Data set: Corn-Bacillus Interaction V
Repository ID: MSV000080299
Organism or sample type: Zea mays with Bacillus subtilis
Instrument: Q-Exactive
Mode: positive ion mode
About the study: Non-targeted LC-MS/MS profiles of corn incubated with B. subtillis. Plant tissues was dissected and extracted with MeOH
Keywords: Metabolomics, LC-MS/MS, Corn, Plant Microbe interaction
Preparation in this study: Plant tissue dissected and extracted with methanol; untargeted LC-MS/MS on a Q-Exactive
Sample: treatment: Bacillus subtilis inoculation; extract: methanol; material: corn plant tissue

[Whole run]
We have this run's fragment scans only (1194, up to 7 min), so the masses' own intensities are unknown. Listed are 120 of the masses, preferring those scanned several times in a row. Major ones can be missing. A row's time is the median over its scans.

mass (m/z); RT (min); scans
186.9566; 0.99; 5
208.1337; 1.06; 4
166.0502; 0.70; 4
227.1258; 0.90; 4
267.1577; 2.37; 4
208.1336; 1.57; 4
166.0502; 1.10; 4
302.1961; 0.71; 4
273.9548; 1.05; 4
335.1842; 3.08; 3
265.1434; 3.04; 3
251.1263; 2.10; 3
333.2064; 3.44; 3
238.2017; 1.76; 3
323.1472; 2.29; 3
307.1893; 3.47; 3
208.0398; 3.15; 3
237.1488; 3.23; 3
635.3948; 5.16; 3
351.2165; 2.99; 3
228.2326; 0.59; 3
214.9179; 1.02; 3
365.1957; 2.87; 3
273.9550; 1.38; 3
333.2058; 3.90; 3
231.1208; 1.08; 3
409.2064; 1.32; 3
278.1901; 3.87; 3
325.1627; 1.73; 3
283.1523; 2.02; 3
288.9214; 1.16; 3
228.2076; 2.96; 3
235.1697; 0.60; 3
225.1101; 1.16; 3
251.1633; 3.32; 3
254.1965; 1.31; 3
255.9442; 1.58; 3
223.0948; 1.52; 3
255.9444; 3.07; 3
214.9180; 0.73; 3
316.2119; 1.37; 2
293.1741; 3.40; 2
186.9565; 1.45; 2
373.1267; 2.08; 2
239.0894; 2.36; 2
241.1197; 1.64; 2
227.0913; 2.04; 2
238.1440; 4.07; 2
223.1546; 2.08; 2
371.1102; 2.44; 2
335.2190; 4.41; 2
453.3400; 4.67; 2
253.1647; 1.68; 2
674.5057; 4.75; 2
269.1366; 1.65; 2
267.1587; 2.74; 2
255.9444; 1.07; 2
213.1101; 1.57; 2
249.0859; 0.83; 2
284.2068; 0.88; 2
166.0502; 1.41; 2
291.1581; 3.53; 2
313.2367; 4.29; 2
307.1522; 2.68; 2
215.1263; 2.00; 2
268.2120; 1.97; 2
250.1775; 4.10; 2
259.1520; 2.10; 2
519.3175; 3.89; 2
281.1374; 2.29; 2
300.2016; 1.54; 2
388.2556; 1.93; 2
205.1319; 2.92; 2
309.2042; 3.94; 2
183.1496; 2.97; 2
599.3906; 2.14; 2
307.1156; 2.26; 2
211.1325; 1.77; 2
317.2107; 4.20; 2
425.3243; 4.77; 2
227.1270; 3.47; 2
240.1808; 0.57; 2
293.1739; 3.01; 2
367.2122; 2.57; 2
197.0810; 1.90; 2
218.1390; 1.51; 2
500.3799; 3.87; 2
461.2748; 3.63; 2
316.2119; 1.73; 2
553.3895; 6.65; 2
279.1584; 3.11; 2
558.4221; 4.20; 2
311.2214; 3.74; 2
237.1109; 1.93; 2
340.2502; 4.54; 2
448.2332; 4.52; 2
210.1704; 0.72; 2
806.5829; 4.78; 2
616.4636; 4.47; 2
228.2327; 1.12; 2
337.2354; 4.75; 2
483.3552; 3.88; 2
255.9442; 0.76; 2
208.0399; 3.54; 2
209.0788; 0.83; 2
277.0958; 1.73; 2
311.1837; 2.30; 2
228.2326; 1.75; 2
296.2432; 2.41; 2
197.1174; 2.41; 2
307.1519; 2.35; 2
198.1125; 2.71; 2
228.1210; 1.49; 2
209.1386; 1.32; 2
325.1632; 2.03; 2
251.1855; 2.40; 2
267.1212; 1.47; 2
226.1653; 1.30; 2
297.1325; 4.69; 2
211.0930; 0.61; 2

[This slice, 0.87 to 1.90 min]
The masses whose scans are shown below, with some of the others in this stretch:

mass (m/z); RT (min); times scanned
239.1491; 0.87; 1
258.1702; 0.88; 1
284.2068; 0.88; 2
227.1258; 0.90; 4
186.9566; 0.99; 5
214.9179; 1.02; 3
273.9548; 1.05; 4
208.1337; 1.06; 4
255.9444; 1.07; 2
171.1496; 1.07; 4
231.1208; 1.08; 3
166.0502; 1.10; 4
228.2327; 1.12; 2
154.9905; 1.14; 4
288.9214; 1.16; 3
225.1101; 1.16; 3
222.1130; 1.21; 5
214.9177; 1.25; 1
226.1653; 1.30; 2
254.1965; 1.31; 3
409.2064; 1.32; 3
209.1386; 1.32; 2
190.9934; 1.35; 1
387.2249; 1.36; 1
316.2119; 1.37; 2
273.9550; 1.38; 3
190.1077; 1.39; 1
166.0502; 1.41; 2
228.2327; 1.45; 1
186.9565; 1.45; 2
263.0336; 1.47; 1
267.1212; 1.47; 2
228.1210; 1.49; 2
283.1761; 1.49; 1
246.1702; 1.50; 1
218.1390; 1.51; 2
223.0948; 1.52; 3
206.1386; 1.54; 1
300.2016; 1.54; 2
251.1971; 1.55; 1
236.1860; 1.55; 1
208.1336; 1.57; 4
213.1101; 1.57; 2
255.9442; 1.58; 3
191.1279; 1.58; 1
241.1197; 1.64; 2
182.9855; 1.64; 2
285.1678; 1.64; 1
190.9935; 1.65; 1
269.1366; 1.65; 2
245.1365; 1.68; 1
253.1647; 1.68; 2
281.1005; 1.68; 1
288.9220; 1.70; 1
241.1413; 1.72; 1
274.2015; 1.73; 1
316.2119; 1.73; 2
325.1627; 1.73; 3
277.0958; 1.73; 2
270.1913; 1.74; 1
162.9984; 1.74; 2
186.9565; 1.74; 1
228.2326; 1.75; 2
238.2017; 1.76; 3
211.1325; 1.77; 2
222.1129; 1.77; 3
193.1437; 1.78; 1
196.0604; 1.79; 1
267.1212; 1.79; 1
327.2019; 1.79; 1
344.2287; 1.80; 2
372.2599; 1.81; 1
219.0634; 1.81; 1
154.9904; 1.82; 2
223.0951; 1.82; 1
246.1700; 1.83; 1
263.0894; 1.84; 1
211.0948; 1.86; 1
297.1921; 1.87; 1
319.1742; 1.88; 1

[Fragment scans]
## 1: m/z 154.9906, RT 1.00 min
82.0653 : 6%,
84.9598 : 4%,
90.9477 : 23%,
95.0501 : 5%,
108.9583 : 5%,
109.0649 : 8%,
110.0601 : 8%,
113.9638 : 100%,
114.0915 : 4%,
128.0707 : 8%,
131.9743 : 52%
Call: Likely iron adduct ion: FeC4H7N2O+. (p = 0.92)

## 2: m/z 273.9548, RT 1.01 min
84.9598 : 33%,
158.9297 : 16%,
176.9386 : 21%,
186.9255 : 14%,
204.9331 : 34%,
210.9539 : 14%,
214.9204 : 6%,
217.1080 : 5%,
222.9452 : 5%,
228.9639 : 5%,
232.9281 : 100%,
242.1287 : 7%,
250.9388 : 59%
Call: Reads as inorganic or metal-containing ion. (p = 0.80)

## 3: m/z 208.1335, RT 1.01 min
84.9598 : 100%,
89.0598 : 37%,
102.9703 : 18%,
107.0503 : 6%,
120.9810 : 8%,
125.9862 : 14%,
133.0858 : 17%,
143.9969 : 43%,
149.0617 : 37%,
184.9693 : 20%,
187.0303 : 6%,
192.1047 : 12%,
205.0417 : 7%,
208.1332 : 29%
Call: Tentative composition C12H18NO2+. Some main peaks are unassigned, so the spectrum may be mixed.

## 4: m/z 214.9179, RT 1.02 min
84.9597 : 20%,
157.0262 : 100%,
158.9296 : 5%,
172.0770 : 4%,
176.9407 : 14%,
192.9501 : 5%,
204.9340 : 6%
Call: Reads as inorganic or metal-containing ion. (p = 0.80)

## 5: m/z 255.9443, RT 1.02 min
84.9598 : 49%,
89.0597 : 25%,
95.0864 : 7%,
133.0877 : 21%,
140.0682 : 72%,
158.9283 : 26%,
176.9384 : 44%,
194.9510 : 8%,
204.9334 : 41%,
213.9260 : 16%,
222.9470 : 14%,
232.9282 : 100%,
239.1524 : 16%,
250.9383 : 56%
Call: Reads as inorganic or metal-containing ion. (p = 0.80)

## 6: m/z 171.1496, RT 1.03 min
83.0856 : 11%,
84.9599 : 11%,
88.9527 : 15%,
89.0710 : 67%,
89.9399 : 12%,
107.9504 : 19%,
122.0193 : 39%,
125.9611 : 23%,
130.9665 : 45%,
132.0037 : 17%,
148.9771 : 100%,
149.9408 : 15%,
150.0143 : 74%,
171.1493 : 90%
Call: Tentative composition C9H19N2O+. A better scan would help confirm this. Some main peaks are unassigned, so the spectrum may be mixed.

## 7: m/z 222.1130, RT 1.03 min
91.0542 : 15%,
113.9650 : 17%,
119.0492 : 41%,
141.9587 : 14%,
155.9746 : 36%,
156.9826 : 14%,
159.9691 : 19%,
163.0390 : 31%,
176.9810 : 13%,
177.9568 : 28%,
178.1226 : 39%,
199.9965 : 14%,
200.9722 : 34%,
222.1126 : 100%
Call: Ion formula C12H16NO3+; adduct and structure open.

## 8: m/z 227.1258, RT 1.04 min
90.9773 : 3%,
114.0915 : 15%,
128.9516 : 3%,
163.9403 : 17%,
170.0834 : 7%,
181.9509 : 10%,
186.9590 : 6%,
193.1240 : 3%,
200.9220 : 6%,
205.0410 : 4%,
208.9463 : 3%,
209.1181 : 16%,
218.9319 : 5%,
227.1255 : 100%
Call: Tentative composition C10H20NaO4+. A better scan would help confirm this.

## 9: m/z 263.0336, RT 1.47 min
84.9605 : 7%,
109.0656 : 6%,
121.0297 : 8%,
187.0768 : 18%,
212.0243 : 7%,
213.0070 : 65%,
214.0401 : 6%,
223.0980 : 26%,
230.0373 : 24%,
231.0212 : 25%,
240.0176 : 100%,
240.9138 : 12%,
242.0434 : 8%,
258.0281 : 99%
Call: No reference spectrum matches. Formula: undetermined. Small ions: 109.0656 C7H9O+.

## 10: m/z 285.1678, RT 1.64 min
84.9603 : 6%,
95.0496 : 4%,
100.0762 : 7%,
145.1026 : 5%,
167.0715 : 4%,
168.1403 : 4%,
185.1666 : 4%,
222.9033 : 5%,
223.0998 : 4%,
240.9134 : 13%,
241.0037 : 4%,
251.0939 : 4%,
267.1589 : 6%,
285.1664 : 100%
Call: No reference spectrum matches. Formula: undetermined.

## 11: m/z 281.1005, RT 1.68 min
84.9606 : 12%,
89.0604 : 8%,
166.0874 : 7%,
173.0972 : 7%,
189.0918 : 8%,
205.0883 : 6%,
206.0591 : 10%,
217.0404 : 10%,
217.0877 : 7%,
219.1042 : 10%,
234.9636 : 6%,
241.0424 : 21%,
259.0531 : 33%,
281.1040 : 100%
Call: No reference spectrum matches. Formula: undetermined. Small ions: 89.0604 C4H9O2+.

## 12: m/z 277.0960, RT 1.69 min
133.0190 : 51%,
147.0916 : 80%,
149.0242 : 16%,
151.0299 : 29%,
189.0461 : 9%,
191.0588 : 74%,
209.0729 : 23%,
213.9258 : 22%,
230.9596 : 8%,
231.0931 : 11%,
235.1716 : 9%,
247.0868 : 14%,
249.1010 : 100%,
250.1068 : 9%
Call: Likely calcium adduct ion: CaC10H21O6+. A better scan would help confirm this. (p = 0.92)

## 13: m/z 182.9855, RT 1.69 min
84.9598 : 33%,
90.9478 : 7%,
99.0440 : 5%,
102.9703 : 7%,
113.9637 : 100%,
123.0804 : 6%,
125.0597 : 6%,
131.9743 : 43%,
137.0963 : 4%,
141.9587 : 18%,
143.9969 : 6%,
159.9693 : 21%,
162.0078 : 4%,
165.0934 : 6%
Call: Reads as inorganic or metal-containing ion. (p = 0.80)

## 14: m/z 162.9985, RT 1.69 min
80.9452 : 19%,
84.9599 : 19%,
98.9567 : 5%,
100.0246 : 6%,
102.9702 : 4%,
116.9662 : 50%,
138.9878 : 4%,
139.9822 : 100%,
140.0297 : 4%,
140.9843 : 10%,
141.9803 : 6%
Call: Reads as inorganic or metal-containing ion. (p = 0.80)

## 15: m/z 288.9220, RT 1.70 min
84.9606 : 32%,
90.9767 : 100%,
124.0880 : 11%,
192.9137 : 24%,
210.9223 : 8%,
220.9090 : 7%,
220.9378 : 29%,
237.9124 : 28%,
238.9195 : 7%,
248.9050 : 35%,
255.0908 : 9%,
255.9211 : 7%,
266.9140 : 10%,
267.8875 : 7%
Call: Reads as inorganic or metal-containing ion. (p = 0.80)

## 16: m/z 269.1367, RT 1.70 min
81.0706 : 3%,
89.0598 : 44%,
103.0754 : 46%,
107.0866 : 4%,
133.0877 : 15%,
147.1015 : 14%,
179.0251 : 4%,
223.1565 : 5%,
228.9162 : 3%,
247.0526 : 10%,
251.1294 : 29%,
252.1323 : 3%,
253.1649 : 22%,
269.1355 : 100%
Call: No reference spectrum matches. Formula candidates: C14H21O5+, score 0.80. If C14H21O5+: peaks explained: 251.1294 C14H19O4+, 147.1015 C7H15O3+, 107.0866 C8H11+, 103.0754 C5H11O2+, 89.0598 C4H9O2+, 81.0706 C6H9+.

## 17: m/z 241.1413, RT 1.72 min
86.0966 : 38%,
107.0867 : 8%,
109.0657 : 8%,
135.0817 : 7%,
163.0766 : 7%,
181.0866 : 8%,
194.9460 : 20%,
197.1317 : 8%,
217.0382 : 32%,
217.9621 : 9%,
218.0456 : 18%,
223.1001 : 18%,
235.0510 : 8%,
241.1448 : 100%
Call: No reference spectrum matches. Formula: undetermined. Small ions: 86.0966 C5H12N+.

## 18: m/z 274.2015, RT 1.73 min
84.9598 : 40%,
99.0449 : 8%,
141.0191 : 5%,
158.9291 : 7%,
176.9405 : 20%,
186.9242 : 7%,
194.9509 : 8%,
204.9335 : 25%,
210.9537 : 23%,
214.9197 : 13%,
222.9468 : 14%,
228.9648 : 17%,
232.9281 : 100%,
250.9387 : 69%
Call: Reads as inorganic or metal-containing ion. (p = 0.80)

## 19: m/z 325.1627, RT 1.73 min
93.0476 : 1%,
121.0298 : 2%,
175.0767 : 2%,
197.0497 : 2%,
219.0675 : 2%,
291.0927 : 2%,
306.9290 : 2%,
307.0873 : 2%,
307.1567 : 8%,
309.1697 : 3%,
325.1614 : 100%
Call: Tentative composition C15H26NaO6+. A better scan would help confirm this.

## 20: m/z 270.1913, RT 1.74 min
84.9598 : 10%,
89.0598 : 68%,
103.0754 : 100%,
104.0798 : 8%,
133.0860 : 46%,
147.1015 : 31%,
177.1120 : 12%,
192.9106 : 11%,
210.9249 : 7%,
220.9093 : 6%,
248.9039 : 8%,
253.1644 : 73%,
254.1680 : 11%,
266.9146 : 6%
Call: [M+NH4]+ of C11H24O6, probably 2,5,8,11,14-Pentaoxahexadecan-16-ol, COCCOCCOCCOCCOCCO. (p = 0.78).
Possible structures for C11H24O6 [M+NH4]+ (probability): 2,5,8,11,14-Pentaoxahexadecan-16-ol, COCCOCCOCCOCCOCCO 0.78 | other 0.22
Peaks: 89.0598 C4H9O2+ | 103.0754 C5H11O2+ (*CCOCCOC) | 133.0860 C6H13O3+ | 147.1015 C7H15O3+ (*CCOCCOCCOC) | 177.1120 C8H17O4+ | 253.1644 C11H25O6+ (loss of NH3)

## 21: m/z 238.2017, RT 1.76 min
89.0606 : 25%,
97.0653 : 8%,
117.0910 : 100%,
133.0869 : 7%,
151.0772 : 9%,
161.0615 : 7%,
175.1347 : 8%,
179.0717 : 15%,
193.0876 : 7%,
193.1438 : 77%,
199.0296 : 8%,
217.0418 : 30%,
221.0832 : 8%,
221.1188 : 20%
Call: Tentative composition C11H28NO4+. (p = 0.69).
Possible structures for C11H24O4 [M+NH4]+ (probability): 1-[2-[2-(2-ethoxyethoxy)ethoxy]ethoxy]propane, CCCOCCOCCOCCOCC 0.23 | other 0.77
Peaks: 89.0606 C4H9O2+ | 97.0653 C6H9O+ | 117.0910 C6H13O2+ | 193.1438 C9H21O4+ (loss of C2H7N)

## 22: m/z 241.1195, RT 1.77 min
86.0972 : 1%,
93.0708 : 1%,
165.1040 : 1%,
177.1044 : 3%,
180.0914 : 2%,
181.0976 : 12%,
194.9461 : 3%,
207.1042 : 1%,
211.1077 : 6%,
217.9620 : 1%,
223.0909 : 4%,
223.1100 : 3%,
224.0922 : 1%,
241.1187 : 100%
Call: Tentative composition C11H17N2O4+. (p = 0.60).
Peaks: 86.0972 C5H12N+ (loss of C6H5NO4) | 93.0708 C7H9+ (loss of C4H8N2O4) | 181.0976 C9H13N2O2+ (loss of C2H4O2) | 211.1077 C10H15N2O3+ (loss of CH2O) | 241.1187 precursor

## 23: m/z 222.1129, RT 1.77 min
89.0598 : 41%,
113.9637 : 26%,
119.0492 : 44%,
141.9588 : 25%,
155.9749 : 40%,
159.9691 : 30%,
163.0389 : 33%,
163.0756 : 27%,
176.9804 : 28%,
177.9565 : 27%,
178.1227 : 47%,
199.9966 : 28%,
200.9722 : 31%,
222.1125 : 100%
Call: Ion formula C12H16NO3+; adduct and structure open.

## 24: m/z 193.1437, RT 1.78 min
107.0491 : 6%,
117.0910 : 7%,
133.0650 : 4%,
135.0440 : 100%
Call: Likely formula C9H20O4 ([M+H]+, ion C9H21O4+). Some main peaks are unassigned, so the spectrum may be mixed.

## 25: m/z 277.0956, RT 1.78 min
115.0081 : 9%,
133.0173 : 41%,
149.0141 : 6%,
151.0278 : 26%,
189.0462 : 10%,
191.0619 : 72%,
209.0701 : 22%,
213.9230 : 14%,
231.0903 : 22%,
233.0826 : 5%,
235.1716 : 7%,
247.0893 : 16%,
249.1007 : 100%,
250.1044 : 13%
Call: Likely calcium adduct ion: CaC11H20NO3Na+. (p = 0.52)

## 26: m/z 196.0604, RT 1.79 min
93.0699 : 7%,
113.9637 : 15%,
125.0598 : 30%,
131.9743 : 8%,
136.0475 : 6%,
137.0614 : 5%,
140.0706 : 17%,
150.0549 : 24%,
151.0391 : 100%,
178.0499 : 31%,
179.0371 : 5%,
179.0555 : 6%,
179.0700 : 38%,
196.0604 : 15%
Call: Likely formula C9H9NO4 ([M+H]+, ion C9H10NO4+). (p = 0.86).
Peaks: 93.0699 C7H9+ (loss of C2HNO4) | 125.0598 C7H9O2+ (loss of C2HNO2) | 140.0706 C7H10NO2+ (loss of C2O2) | 150.0549 C8H8NO2+ (loss of CH2O2) | 151.0391 C8H7O3+ (loss of CH3NO) | 178.0499 C9H8NO3+ (loss of H2O) | 196.0604 precursor

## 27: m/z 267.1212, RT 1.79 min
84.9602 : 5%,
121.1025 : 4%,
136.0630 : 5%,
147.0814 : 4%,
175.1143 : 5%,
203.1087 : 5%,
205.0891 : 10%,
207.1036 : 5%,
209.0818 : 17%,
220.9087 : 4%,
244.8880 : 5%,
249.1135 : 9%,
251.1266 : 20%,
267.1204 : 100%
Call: Tentative composition C12H20NaO5+. This ion alone may not settle the call.

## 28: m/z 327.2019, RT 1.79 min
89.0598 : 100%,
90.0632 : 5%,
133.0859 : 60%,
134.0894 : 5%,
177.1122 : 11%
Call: Best structure, with high confidence: heptaethylene glycol, OCCOCCOCCOCCOCCOCCOCCO (C14H30O8, [M+H]+). (p = 0.99).
Possible structures for C14H30O8 [M+H]+ (probability): heptaethylene glycol, OCCOCCOCCOCCOCCOCCOCCO 0.99 | other 0.01
Peaks: 89.0598 C4H9O2+ (*CCOCCO) | 133.0859 C6H13O3+ (*CCOCCOCCO) | 177.1122 C8H17O4+ (*CCOCCOCCOCCO)

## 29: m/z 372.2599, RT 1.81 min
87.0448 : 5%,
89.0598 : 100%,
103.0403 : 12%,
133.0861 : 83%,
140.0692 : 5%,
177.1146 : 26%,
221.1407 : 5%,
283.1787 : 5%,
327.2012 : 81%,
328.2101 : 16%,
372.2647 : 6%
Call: Tentative composition C16H38NO8+. (p = 0.87).
Peaks: 87.0448 C4H7O2+ | 89.0598 C4H9O2+ | 103.0403 C4H7O3+ | 133.0861 C6H13O3+ | 327.2012 C14H31O8+ (loss of C2H7N)

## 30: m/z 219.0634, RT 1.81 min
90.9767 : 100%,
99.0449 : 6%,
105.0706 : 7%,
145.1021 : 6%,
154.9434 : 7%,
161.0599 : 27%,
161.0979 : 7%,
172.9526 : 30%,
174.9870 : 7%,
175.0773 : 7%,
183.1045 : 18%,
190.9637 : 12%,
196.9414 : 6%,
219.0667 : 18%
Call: Ion formula C10H12NaO4+; adduct and structure open. This ion alone may not settle the call. Some main peaks are unassigned, so the spectrum may be mixed.

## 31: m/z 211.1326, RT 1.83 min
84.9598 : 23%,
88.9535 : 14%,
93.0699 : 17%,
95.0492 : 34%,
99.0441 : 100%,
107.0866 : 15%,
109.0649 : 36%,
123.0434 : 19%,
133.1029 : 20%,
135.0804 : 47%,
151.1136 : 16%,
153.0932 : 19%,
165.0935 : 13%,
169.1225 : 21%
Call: Ion formula C12H19O3+; adduct and structure open. (p = 1.00).
Peaks: 93.0699 C7H9+ (loss of C5H10O3) | 95.0492 C6H7O+ (loss of C6H12O2) | 99.0441 C5H7O2+ (loss of C7H12O) | 107.0866 C8H11+ (loss of C4H8O3) | 109.0649 C7H9O+ (loss of C5H10O2) | 123.0434 C7H7O2+ (loss of C5H12O) | 135.0804 C9H11O+ (loss of C3H8O2) | 169.1225 C10H17O2+ (loss of C2H2O)

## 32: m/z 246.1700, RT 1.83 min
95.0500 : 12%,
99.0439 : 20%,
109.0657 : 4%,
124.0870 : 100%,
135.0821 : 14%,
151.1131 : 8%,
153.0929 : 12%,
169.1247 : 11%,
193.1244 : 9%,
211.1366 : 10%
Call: Ion formula C12H24NO4+; adduct and structure open. A better scan would help confirm this.

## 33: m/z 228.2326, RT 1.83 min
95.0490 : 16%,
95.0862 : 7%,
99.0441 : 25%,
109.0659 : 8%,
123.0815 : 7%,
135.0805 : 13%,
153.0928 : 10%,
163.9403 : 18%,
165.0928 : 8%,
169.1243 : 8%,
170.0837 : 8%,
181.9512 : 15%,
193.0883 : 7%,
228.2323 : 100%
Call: Tentative composition C14H30NO+. A better scan would help confirm this.

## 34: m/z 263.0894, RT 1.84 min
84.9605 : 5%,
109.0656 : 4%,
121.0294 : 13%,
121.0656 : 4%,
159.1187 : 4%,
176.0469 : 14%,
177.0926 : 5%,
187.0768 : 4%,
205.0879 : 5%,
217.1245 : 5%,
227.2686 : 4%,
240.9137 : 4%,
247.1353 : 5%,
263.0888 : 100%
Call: Tentative composition C12H16NaO5+. A better scan would help confirm this.

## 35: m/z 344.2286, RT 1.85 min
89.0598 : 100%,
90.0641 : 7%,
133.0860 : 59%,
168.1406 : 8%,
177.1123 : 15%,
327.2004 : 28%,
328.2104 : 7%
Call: Elutes with scan 28, and together they fit one molecule, C14H30O8, as [M+H]+ there and [M+NH4]+ here. Best structure, with high confidence: heptaethylene glycol, OCCOCCOCCOCCOCCOCCOCCO (C14H30O8, [M+NH4]+). (p = 0.95).
Possible structures for C14H30O8 [M+NH4]+ (probability): heptaethylene glycol, OCCOCCOCCOCCOCCOCCOCCO 0.95 | other 0.05
Peaks: 89.0598 C4H9O2+ (*CCOCCO) | 133.0860 C6H13O3+ (*CCOCCOCCO) | 177.1123 C8H17O4+ (*CCOCCOCCOCCO) | 327.2004 C14H31O8+ (loss of NH3)

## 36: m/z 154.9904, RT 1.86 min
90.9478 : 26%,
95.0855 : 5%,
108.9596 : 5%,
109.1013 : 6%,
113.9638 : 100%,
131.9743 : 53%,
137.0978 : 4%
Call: Likely iron adduct ion: FeC4H7N2O+. (p = 0.92)

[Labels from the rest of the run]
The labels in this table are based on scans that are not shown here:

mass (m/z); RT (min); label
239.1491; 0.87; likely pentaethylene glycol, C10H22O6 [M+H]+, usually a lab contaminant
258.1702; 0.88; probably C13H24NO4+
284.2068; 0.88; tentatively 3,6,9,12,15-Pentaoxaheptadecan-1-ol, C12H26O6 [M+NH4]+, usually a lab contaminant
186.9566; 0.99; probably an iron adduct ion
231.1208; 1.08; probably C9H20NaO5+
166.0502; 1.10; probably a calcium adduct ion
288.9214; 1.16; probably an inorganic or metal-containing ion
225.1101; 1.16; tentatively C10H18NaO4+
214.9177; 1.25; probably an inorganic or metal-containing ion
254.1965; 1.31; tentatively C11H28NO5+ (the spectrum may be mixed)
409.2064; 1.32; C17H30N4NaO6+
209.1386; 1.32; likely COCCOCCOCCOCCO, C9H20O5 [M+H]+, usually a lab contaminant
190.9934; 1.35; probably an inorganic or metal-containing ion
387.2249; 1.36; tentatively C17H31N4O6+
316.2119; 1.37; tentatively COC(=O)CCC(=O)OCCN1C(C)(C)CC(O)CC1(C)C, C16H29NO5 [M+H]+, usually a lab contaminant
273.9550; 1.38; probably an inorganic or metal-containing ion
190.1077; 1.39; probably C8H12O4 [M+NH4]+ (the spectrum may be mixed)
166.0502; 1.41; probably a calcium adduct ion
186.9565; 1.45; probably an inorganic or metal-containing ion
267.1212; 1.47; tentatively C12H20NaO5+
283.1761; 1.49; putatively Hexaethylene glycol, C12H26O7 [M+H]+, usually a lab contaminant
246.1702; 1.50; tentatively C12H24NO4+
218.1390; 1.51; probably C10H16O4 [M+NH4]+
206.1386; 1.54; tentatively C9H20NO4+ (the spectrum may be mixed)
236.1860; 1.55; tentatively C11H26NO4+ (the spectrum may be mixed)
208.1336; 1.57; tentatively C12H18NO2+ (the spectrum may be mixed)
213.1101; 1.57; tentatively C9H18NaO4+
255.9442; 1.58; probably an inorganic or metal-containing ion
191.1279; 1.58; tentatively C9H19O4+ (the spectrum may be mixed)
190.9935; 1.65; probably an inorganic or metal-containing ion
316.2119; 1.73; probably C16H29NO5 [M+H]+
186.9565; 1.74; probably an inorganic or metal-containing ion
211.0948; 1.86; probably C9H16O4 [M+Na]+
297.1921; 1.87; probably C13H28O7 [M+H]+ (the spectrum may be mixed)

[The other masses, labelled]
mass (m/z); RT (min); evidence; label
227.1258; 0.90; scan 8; tentatively C10H20NaO4+
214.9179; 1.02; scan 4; probably an inorganic or metal-containing ion
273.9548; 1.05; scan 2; probably an inorganic or metal-containing ion
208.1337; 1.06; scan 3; tentatively C12H18NO2+ (the spectrum may be mixed)
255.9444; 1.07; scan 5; probably an inorganic or metal-containing ion
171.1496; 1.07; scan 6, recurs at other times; tentatively C9H19N2O+ (the spectrum may be mixed) (perhaps background, or a peak's tail)
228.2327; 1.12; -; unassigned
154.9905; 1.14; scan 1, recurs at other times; probably an iron adduct ion (perhaps background, or a peak's tail)
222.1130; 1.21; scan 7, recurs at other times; probably C12H16NO3+ (perhaps background, or a peak's tail)
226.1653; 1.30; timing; probably [M+NH4]+ of the molecule that gives 209.1386 (likely COCCOCCOCCOCCO), usually a lab contaminant
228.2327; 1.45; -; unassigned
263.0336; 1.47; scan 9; unassigned
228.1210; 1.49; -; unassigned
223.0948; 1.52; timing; probably [M+Na]+ of the molecule that gives 218.1390 (C10H16O4)
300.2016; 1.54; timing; probably [M+NH4]+ of the molecule that gives 283.1761 (putatively Hexaethylene glycol), usually a lab contaminant
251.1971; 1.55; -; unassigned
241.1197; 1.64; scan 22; tentatively C11H17N2O4+
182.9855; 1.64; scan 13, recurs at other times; probably an inorganic or metal-containing ion (perhaps background, or a peak's tail)
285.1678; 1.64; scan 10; unassigned
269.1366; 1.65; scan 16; unassigned
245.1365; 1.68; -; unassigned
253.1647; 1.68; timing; probably [M+H]+ of the molecule that gives 270.1913 (likely 2,5,8,11,14-Pentaoxahexadecan-16-ol), usually a lab contaminant
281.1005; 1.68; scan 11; unassigned
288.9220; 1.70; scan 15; probably an inorganic or metal-containing ion
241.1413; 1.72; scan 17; unassigned
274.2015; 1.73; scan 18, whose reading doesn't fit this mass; unassigned
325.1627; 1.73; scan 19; tentatively C15H26NaO6+
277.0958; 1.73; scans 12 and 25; probably a calcium adduct ion
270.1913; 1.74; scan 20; likely 2,5,8,11,14-Pentaoxahexadecan-16-ol, C11H24O6 [M+NH4]+, usually a lab contaminant
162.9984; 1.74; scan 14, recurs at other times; probably an inorganic or metal-containing ion (perhaps background, or a peak's tail)
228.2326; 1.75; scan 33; tentatively C14H30NO+
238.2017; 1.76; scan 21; tentatively C11H28NO4+
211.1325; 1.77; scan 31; C12H19O3+
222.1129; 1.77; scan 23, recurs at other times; probably C12H16NO3+ (perhaps background, or a peak's tail)
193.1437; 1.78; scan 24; probably C9H20O4 [M+H]+ (the spectrum may be mixed)
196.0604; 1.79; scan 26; probably C9H9NO4 [M+H]+
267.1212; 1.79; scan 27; tentatively C12H20NaO5+
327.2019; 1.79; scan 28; heptaethylene glycol, C14H30O8 [M+H]+, usually a lab contaminant
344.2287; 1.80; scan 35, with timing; probably [M+NH4]+ of the molecule that gives 327.2019 (heptaethylene glycol), usually a lab contaminant
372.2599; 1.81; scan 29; tentatively C16H38NO8+
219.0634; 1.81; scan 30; probably C10H12NaO4+ (the spectrum may be mixed)
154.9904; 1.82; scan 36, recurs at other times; probably an iron adduct ion (perhaps background, or a peak's tail)
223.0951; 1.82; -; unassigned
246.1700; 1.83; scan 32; probably C12H24NO4+
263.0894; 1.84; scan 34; tentatively C12H16NaO5+
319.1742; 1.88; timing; probably [M+Na]+ of the molecule that gives 297.1921 (C13H28O7)

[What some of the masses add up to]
- At 1.32 min, 2 masses probably come from one molecule, likely COCCOCCOCCOCCO (C9H20O5), usually a lab contaminant: 209.1386 [M+H]+ and 226.1653 [M+NH4]+.
- At 1.49 min, 2 masses probably come from one molecule, putatively Hexaethylene glycol (C12H26O7), usually a lab contaminant: 283.1761 [M+H]+ and 300.2016 [M+NH4]+.
- At 1.51 min, 2 masses probably come from one molecule, C10H16O4: 218.1390 [M+NH4]+ and 223.0948 [M+Na]+.
- At 1.74 min, 2 masses probably come from one molecule, likely 2,5,8,11,14-Pentaoxahexadecan-16-ol (C11H24O6), usually a lab contaminant: 270.1913 [M+NH4]+ and 253.1647 [M+H]+.
- At 1.79 min, 2 masses probably come from one molecule, heptaethylene glycol (C14H30O8), usually a lab contaminant: 327.2019 [M+H]+ and 344.2287 [M+NH4]+.
- At 1.87 min, 2 masses probably come from one molecule, C13H28O7: 297.1921 [M+H]+ and 319.1742 [M+Na]+.